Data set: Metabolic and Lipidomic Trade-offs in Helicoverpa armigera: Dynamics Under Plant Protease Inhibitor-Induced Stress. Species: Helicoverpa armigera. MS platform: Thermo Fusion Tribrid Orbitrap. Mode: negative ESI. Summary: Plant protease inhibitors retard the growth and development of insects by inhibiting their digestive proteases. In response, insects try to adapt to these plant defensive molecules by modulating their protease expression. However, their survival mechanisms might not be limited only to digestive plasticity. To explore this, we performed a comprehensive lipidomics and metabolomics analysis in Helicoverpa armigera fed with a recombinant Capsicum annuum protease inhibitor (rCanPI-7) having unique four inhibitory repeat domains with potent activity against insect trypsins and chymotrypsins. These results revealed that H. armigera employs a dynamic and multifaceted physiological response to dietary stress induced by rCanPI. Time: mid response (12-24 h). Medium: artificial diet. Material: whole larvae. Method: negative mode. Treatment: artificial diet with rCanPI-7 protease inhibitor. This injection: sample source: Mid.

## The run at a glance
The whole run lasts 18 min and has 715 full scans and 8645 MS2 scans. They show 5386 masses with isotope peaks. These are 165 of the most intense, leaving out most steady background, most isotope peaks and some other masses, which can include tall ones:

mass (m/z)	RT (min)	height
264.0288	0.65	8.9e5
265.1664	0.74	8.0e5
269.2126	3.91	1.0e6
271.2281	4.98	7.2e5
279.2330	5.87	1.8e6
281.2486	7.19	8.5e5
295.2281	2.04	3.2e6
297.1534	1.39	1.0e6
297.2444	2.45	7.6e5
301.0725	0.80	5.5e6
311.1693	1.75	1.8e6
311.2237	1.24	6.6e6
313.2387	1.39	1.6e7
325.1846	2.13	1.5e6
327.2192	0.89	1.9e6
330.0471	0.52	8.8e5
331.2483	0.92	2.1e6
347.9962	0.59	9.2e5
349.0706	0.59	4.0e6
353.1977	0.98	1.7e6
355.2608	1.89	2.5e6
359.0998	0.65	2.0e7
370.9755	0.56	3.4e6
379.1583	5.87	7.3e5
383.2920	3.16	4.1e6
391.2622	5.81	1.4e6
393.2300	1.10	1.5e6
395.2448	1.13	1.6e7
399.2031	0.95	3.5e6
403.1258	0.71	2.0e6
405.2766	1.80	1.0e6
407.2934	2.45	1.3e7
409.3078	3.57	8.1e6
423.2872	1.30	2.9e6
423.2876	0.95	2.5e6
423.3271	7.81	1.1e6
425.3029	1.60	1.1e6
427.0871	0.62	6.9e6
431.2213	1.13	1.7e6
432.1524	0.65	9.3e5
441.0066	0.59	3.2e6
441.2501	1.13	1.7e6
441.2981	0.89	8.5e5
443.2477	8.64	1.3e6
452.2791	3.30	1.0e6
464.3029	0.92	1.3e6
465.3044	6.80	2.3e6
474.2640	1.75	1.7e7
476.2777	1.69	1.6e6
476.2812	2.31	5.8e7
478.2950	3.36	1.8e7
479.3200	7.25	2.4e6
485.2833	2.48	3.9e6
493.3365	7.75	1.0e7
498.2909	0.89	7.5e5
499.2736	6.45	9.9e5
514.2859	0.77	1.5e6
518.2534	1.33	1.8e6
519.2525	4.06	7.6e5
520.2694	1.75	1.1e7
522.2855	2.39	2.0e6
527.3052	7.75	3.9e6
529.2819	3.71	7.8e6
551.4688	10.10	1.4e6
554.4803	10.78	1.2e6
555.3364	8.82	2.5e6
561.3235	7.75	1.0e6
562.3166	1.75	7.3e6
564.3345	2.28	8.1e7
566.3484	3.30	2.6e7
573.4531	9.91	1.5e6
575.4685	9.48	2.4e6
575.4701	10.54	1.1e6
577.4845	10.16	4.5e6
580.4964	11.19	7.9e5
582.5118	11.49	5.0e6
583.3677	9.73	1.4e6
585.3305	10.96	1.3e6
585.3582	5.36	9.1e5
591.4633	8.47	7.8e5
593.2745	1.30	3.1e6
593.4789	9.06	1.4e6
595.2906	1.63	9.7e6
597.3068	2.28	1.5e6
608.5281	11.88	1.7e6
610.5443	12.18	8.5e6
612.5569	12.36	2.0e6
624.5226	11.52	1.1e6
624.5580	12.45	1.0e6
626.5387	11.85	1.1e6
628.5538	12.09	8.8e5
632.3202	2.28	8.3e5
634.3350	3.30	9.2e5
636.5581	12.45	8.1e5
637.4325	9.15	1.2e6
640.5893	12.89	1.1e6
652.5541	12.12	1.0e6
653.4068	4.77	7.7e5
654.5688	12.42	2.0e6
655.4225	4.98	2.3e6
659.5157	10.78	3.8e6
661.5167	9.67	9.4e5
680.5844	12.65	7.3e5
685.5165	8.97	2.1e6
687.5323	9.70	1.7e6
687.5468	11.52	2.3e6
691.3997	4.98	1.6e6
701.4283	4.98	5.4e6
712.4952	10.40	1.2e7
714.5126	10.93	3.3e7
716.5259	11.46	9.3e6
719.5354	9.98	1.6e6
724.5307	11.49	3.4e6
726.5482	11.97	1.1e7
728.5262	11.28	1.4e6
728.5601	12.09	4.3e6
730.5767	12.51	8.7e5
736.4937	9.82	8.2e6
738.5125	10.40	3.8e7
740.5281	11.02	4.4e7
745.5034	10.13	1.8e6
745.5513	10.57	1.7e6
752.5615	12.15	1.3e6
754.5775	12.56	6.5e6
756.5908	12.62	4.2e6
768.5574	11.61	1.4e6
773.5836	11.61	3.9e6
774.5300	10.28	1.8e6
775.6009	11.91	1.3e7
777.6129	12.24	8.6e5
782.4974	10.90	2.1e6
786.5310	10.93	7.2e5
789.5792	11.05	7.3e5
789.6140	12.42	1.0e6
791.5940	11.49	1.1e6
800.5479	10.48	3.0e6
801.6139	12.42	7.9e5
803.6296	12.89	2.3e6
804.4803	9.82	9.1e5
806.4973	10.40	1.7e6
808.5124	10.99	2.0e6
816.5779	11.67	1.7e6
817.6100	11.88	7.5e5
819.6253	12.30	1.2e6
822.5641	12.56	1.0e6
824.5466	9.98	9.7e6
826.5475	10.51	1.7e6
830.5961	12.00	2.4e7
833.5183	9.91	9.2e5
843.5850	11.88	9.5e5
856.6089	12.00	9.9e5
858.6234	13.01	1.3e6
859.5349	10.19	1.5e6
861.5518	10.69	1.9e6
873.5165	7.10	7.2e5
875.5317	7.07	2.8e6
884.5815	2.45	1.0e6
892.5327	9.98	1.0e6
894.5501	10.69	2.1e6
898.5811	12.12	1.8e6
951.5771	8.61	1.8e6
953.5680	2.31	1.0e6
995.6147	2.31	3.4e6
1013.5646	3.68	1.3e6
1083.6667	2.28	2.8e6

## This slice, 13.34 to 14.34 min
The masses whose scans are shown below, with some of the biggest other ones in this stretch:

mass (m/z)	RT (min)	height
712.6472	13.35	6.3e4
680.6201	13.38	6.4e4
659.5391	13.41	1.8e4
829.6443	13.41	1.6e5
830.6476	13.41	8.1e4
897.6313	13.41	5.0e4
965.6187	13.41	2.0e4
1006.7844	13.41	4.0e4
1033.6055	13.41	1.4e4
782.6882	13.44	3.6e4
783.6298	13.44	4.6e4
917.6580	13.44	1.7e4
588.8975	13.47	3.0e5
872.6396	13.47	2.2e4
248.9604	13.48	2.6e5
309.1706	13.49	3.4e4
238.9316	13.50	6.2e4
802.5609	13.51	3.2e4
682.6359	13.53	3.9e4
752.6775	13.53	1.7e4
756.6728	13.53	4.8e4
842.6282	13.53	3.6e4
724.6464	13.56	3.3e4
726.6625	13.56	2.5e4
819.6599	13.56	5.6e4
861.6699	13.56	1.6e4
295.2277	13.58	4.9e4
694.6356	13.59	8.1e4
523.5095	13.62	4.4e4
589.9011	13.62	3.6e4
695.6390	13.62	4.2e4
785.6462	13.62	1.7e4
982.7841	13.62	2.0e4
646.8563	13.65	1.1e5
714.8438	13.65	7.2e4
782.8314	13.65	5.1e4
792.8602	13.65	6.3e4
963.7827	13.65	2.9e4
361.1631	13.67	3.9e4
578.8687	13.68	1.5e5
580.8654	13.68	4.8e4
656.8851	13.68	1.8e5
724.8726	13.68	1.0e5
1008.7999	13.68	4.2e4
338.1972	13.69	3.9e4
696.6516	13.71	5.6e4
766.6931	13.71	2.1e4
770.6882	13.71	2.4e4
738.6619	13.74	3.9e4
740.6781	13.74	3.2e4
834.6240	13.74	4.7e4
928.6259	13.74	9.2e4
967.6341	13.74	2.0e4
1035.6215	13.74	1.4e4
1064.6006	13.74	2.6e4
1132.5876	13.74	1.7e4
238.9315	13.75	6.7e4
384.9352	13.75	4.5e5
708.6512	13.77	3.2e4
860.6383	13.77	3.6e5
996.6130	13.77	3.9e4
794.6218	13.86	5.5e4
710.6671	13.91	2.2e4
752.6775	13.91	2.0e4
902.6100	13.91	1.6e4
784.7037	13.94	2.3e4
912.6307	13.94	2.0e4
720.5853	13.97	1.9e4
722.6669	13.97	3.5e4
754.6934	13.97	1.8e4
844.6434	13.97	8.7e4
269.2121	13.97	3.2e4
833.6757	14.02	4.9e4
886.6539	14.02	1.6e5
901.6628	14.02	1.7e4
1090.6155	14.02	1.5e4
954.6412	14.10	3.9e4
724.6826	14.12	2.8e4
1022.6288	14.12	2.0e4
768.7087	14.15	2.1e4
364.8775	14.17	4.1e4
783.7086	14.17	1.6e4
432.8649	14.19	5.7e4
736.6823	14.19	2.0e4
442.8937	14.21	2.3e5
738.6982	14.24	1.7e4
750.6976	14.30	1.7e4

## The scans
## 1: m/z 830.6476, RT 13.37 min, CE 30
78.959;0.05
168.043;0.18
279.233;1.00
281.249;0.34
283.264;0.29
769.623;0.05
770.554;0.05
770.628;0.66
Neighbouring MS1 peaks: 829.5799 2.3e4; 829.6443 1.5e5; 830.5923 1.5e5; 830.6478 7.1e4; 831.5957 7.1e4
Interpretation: Likely the lipid SM 40:2;O2 (C45H89N2O6P, [M+HCOO]-). What was isolated is the M+1 isotope of that ion. The spectrum may be mixed.

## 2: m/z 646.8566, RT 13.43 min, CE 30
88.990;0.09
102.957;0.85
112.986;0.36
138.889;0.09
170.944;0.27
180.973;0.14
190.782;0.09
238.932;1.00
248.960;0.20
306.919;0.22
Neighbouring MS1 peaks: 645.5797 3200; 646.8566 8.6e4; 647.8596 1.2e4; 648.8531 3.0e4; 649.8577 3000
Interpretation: Reads as inorganic or metal-containing ion.

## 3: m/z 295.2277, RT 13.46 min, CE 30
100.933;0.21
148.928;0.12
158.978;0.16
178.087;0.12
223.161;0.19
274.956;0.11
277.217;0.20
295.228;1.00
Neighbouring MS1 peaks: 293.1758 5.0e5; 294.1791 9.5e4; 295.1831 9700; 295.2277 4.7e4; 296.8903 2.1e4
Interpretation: Tentative composition C18H31O3-.

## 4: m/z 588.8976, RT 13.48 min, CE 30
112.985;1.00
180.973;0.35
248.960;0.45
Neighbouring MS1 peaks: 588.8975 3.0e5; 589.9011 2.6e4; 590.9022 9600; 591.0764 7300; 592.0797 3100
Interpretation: Reads as inorganic or metal-containing ion.

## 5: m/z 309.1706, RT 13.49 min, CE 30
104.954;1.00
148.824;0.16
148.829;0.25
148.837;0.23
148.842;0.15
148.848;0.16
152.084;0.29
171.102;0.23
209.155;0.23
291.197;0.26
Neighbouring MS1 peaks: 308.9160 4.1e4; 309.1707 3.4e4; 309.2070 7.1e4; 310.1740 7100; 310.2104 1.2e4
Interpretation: Tentative composition C17H25O5-. This spectrum alone may not be enough to confirm it. Some main peaks are unassigned, so the spectrum may be mixed. The spectrum may be mixed.

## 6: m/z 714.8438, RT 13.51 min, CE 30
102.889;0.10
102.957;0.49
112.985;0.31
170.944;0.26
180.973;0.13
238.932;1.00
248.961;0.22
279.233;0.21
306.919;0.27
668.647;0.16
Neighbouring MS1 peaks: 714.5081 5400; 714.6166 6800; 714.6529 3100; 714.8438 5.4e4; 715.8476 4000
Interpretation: Reads as salt cluster ion (C10H10O20ClNa10-).

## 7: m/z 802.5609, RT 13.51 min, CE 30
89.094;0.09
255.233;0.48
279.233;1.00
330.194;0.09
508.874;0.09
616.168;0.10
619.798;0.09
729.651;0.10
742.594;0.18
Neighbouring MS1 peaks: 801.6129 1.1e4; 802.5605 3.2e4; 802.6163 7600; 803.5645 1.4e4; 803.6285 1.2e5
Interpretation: Lipid PC 34:2 (C42H80NO8P, [M+HCOO]-); chains and positions are not fixed. This scan alone may not settle the call.
Peaks:
- 279.233: C18H31O2-
- 255.233: C16H31O2-

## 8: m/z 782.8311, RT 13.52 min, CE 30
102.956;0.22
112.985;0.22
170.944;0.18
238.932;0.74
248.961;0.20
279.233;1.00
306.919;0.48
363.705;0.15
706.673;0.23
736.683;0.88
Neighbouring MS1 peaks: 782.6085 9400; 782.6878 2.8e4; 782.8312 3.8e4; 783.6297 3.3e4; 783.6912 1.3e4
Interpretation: Reads as salt cluster ion (C11H11O22ClNa11-). The spectrum may be mixed.

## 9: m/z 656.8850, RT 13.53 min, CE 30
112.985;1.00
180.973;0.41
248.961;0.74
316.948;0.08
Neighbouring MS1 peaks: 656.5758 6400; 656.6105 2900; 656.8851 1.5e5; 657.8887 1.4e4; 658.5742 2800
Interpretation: Reads as inorganic or metal-containing ion.

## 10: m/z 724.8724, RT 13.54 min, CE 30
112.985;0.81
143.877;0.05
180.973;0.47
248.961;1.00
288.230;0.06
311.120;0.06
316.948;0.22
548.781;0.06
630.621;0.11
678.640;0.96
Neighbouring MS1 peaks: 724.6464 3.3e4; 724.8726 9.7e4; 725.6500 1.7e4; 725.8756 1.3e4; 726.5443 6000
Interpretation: Reads as salt cluster ion (C11H7O18F6Na8-).

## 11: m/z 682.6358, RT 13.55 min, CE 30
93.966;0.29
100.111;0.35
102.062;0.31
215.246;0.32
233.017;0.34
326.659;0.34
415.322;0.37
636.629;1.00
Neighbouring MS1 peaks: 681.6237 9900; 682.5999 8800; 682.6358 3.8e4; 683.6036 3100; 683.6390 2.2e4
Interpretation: Ion formula C42H84NO5-; adduct and structure open. Some main peaks are unassigned, so the spectrum may be mixed.

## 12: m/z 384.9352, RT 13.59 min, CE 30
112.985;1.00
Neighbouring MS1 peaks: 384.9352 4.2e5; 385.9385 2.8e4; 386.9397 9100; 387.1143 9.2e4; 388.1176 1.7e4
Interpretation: Reads as salt cluster ion (C6O6F9Na2-).

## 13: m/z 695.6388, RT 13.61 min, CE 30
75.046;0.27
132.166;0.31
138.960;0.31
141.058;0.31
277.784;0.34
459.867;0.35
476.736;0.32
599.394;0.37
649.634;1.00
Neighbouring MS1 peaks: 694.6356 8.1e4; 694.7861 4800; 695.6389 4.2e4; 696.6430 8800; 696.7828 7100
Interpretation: Ion formula C43H84NO5-; adduct and structure open. What was isolated is the M+1 isotope of that ion.

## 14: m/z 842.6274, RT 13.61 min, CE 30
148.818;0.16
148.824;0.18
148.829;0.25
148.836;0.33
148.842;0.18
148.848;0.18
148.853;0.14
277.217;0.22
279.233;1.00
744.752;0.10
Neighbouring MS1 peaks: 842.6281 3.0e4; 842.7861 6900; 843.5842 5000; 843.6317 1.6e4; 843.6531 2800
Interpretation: Tentatively the lipid PC O-38:3 (C46H88NO7P, [M+HCOO]-). Some main peaks are unassigned, so the spectrum may be mixed.

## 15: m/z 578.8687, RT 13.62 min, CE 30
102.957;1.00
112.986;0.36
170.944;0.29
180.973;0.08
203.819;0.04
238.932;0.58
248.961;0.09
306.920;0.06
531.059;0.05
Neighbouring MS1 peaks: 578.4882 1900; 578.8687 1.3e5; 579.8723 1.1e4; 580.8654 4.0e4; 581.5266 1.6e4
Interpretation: Reads as inorganic or metal-containing ion.

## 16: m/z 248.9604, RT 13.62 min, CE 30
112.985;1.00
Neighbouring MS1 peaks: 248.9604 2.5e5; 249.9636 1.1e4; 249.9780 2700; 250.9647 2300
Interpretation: Reads as inorganic or metal-containing ion.

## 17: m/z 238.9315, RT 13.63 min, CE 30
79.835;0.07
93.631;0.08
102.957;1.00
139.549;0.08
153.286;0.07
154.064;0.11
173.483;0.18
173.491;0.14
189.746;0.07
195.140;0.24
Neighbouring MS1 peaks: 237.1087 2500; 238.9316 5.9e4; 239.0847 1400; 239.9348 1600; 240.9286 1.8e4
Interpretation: Reads as inorganic or metal-containing ion.

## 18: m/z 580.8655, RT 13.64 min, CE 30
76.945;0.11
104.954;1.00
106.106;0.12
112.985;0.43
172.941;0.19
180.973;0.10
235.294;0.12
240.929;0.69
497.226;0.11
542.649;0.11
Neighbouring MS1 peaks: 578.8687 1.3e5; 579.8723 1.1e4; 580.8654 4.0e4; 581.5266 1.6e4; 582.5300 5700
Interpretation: Reads as inorganic or metal-containing ion.

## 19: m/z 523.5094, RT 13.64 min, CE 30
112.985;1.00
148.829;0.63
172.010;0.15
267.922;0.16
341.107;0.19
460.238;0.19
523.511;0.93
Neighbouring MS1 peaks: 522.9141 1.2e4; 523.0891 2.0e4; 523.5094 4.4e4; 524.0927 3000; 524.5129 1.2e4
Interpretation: Reads as inorganic or metal-containing ion.

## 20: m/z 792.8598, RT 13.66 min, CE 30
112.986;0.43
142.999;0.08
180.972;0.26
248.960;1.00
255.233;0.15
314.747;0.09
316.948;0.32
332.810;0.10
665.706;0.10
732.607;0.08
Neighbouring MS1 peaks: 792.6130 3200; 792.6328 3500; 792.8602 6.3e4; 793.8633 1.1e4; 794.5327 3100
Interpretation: Reads as salt cluster ion (C12H8O20F6Na9-).

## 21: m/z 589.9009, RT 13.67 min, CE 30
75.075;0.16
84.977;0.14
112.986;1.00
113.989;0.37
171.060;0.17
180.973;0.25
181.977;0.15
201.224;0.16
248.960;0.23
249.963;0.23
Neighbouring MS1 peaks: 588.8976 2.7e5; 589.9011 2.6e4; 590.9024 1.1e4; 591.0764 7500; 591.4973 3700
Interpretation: Reads as inorganic or metal-containing ion.

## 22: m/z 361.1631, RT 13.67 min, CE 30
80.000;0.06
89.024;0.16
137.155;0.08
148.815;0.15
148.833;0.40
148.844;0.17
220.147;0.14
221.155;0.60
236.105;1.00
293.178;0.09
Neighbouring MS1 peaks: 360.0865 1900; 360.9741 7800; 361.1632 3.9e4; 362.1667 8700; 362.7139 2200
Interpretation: Tentatively CC(C)(C)C1=CC(O)(CCC(=O)O)C=C(C(C)(C)C)C1=O (C17H26O4, [M-H+HCOONa]-). Another ion of the same compound would help confirm this.
Peaks:
- 236.105: C13H16O4-•
- 221.155: C14H21O2-
- 220.147: C14H20O2-•
- 89.024: C3H5O3-

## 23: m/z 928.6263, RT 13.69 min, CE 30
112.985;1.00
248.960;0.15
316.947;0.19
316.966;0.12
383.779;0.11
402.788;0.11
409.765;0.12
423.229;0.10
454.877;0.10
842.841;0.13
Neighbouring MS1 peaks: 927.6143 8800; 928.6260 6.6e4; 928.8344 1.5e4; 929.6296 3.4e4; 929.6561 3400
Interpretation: Tentative composition C48H92NNaO12P-. Another ion of the same compound would help confirm this.
Peaks:
- 112.985: C2H2NaO4-

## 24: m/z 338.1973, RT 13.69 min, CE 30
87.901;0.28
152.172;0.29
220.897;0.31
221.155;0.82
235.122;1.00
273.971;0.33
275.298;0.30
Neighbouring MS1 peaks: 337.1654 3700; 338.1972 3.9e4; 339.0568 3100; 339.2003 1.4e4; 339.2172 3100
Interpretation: Tentative composition C18H28NO5-.
Peaks:
- 235.122: C13H17NO3-•
- 221.155: C14H21O2-

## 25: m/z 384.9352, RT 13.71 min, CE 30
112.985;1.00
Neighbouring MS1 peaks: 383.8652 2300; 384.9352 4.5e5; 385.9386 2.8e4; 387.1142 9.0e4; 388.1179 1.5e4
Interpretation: Reads as salt cluster ion (C6O6F9Na2-).

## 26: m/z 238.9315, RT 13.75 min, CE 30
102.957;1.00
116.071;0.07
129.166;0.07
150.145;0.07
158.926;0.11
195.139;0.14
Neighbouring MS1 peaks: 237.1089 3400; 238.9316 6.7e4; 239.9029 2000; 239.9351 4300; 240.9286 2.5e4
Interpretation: Reads as inorganic or metal-containing ion.

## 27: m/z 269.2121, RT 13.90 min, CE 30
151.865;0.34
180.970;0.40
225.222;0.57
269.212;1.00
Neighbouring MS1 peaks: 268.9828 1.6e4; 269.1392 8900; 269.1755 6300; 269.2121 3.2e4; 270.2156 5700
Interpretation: Ion formula C16H29O3-; adduct and structure open. The spectrum may be mixed.

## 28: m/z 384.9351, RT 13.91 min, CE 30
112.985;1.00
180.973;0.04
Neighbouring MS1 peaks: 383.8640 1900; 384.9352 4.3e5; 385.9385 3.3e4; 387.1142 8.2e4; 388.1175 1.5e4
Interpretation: Reads as salt cluster ion (C6O6F9Na2-).

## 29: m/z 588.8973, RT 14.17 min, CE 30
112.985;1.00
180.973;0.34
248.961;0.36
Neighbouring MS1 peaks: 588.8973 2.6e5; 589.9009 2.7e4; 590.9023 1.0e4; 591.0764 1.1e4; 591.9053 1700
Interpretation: Reads as inorganic or metal-containing ion.

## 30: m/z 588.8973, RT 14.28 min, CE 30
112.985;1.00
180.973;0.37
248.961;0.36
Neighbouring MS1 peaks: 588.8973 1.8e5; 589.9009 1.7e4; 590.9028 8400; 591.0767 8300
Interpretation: Reads as inorganic or metal-containing ion.

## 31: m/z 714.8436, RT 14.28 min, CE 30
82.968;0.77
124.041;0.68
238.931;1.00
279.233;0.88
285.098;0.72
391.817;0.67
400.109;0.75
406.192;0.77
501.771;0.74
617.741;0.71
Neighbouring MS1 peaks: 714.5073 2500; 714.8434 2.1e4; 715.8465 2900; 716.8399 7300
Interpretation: Reads as salt cluster ion (C10H10O20ClNa10-). This scan alone may not settle the call.

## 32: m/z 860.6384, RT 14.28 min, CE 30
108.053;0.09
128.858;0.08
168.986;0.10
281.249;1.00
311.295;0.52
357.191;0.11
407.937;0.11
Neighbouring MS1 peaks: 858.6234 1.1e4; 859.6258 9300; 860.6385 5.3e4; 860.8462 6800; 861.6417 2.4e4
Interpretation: Likely the lipid PC 38:1 (C46H90NO8P, [M+HCOO]-).
Peaks:
- 357.191: C18H29O7-
- 311.295: C20H39O2-
- 281.249: C18H33O2-

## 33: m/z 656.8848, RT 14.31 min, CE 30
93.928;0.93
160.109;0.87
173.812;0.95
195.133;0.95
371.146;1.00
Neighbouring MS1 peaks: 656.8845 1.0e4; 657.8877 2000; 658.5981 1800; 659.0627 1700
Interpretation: Reads as inorganic or metal-containing ion. This scan alone may not settle the call.

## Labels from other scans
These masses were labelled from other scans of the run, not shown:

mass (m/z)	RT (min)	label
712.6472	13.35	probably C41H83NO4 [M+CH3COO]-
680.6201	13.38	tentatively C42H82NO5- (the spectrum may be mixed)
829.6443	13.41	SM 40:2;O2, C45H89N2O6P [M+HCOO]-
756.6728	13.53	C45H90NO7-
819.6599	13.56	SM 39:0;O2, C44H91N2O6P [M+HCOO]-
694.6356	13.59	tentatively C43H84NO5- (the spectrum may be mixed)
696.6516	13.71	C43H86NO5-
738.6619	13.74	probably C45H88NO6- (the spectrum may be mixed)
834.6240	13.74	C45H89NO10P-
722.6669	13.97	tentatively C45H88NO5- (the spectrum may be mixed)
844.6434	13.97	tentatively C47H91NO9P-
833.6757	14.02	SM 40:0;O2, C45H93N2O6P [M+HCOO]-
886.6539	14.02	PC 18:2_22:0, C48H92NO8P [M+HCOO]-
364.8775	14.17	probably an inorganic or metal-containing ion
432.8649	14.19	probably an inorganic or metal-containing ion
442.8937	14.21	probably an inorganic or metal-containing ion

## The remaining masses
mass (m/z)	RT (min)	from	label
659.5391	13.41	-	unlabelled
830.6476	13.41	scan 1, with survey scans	probably an isotope peak of 829.6443
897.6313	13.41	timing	probably [M+HCOO+HCOONa]- of the molecule that gives 829.6443 (SM 40:2;O2)
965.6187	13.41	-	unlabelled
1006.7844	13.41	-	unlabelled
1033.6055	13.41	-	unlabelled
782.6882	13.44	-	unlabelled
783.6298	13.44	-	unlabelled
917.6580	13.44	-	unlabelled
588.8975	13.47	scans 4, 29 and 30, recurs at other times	probably an inorganic or metal-containing ion (perhaps background, or a peak's tail)
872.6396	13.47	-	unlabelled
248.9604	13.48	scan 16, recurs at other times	probably an inorganic or metal-containing ion (perhaps background, or a peak's tail)
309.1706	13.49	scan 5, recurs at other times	tentatively C17H25O5- (the spectrum may be mixed) (perhaps background, or a peak's tail)
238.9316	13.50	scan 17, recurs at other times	probably an inorganic or metal-containing ion (perhaps background, or a peak's tail)
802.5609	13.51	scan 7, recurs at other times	likely PC 34:2, C42H80NO8P [M+HCOO]- (perhaps background, or a peak's tail)
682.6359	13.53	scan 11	probably C42H84NO5- (the spectrum may be mixed)
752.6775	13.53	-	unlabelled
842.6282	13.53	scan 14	tentatively PC O-38:3, C46H88NO7P [M+HCOO]- (the spectrum may be mixed)
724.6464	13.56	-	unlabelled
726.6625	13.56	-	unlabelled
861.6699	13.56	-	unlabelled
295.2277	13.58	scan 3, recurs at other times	tentatively C18H31O3- (perhaps background, or a peak's tail)
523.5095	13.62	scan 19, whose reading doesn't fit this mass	unlabelled
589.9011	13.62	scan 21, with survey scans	probably an isotope peak of 588.8975
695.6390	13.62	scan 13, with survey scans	probably an isotope peak of 694.6356
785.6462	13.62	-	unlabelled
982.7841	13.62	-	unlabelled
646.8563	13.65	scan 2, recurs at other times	probably an inorganic or metal-containing ion (perhaps background, or a peak's tail)
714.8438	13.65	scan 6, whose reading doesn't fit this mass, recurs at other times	unlabelled (perhaps background, or a peak's tail)
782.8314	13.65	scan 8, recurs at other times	probably a salt cluster ion (perhaps background, or a peak's tail)
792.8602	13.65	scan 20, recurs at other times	probably a salt cluster ion (perhaps background, or a peak's tail)
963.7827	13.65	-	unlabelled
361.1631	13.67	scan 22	tentatively CC(C)(C)C1=CC(O)(CCC(=O)O)C=C(C(C)(C)C)C1=O, C17H26O4 [M-H+HCOONa]-, usually a lab contaminant
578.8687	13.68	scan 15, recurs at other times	probably an inorganic or metal-containing ion (perhaps background, or a peak's tail)
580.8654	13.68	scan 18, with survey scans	probably an isotope peak of 578.8687
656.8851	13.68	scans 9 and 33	probably an inorganic or metal-containing ion
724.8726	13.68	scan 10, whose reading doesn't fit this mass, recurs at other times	unlabelled (perhaps background, or a peak's tail)
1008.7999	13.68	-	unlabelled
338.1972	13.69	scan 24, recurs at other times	tentatively C18H28NO5- (perhaps background, or a peak's tail)
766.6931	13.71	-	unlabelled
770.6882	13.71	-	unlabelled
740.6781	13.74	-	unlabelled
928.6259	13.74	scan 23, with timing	probably [M+HCOO+HCOONa]- of the molecule that gives 860.6383 (likely PC 38:1)
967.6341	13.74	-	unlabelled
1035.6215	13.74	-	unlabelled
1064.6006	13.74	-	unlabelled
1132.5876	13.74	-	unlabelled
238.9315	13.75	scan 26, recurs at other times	probably an inorganic or metal-containing ion (perhaps background, or a peak's tail)
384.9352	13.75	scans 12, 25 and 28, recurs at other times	probably a salt cluster ion (perhaps background, or a peak's tail)
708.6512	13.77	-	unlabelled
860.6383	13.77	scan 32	likely PC 38:1, C46H90NO8P [M+HCOO]-
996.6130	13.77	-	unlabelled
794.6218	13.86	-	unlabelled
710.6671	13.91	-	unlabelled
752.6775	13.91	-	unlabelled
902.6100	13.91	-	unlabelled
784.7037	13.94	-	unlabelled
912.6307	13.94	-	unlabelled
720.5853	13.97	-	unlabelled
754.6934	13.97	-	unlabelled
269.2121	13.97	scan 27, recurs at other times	probably C16H29O3- (the spectrum may be mixed) (perhaps background, or a peak's tail)
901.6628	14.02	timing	probably [M+HCOO+HCOONa]- of the molecule that gives 833.6757 (SM 40:0;O2)
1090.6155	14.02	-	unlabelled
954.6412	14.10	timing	probably [M+HCOO+HCOONa]- of the molecule that gives 886.6539 (PC 18:2_22:0)
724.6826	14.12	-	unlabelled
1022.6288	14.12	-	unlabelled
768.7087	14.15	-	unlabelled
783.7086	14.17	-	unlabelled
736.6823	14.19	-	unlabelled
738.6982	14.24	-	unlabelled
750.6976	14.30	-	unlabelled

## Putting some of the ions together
- At 13.41 min, 2 masses probably come from one molecule, SM 40:2;O2 (C45H89N2O6P): 829.6443 [M+HCOO]- and 897.6313 [M+HCOO+HCOONa]-.
- At 13.77 min, 2 masses probably come from one molecule, likely PC 38:1 (C46H90NO8P): 860.6383 [M+HCOO]- and 928.6259 [M+HCOO+HCOONa]-.
- At 14.02 min, 2 masses probably come from one molecule, PC 18:2_22:0 (C48H92NO8P): 886.6539 [M+HCOO]- and 954.6412 [M+HCOO+HCOONa]-.
- At 14.02 min, 2 masses probably come from one molecule, SM 40:0;O2 (C45H93N2O6P): 833.6757 [M+HCOO]- and 901.6628 [M+HCOO+HCOONa]-.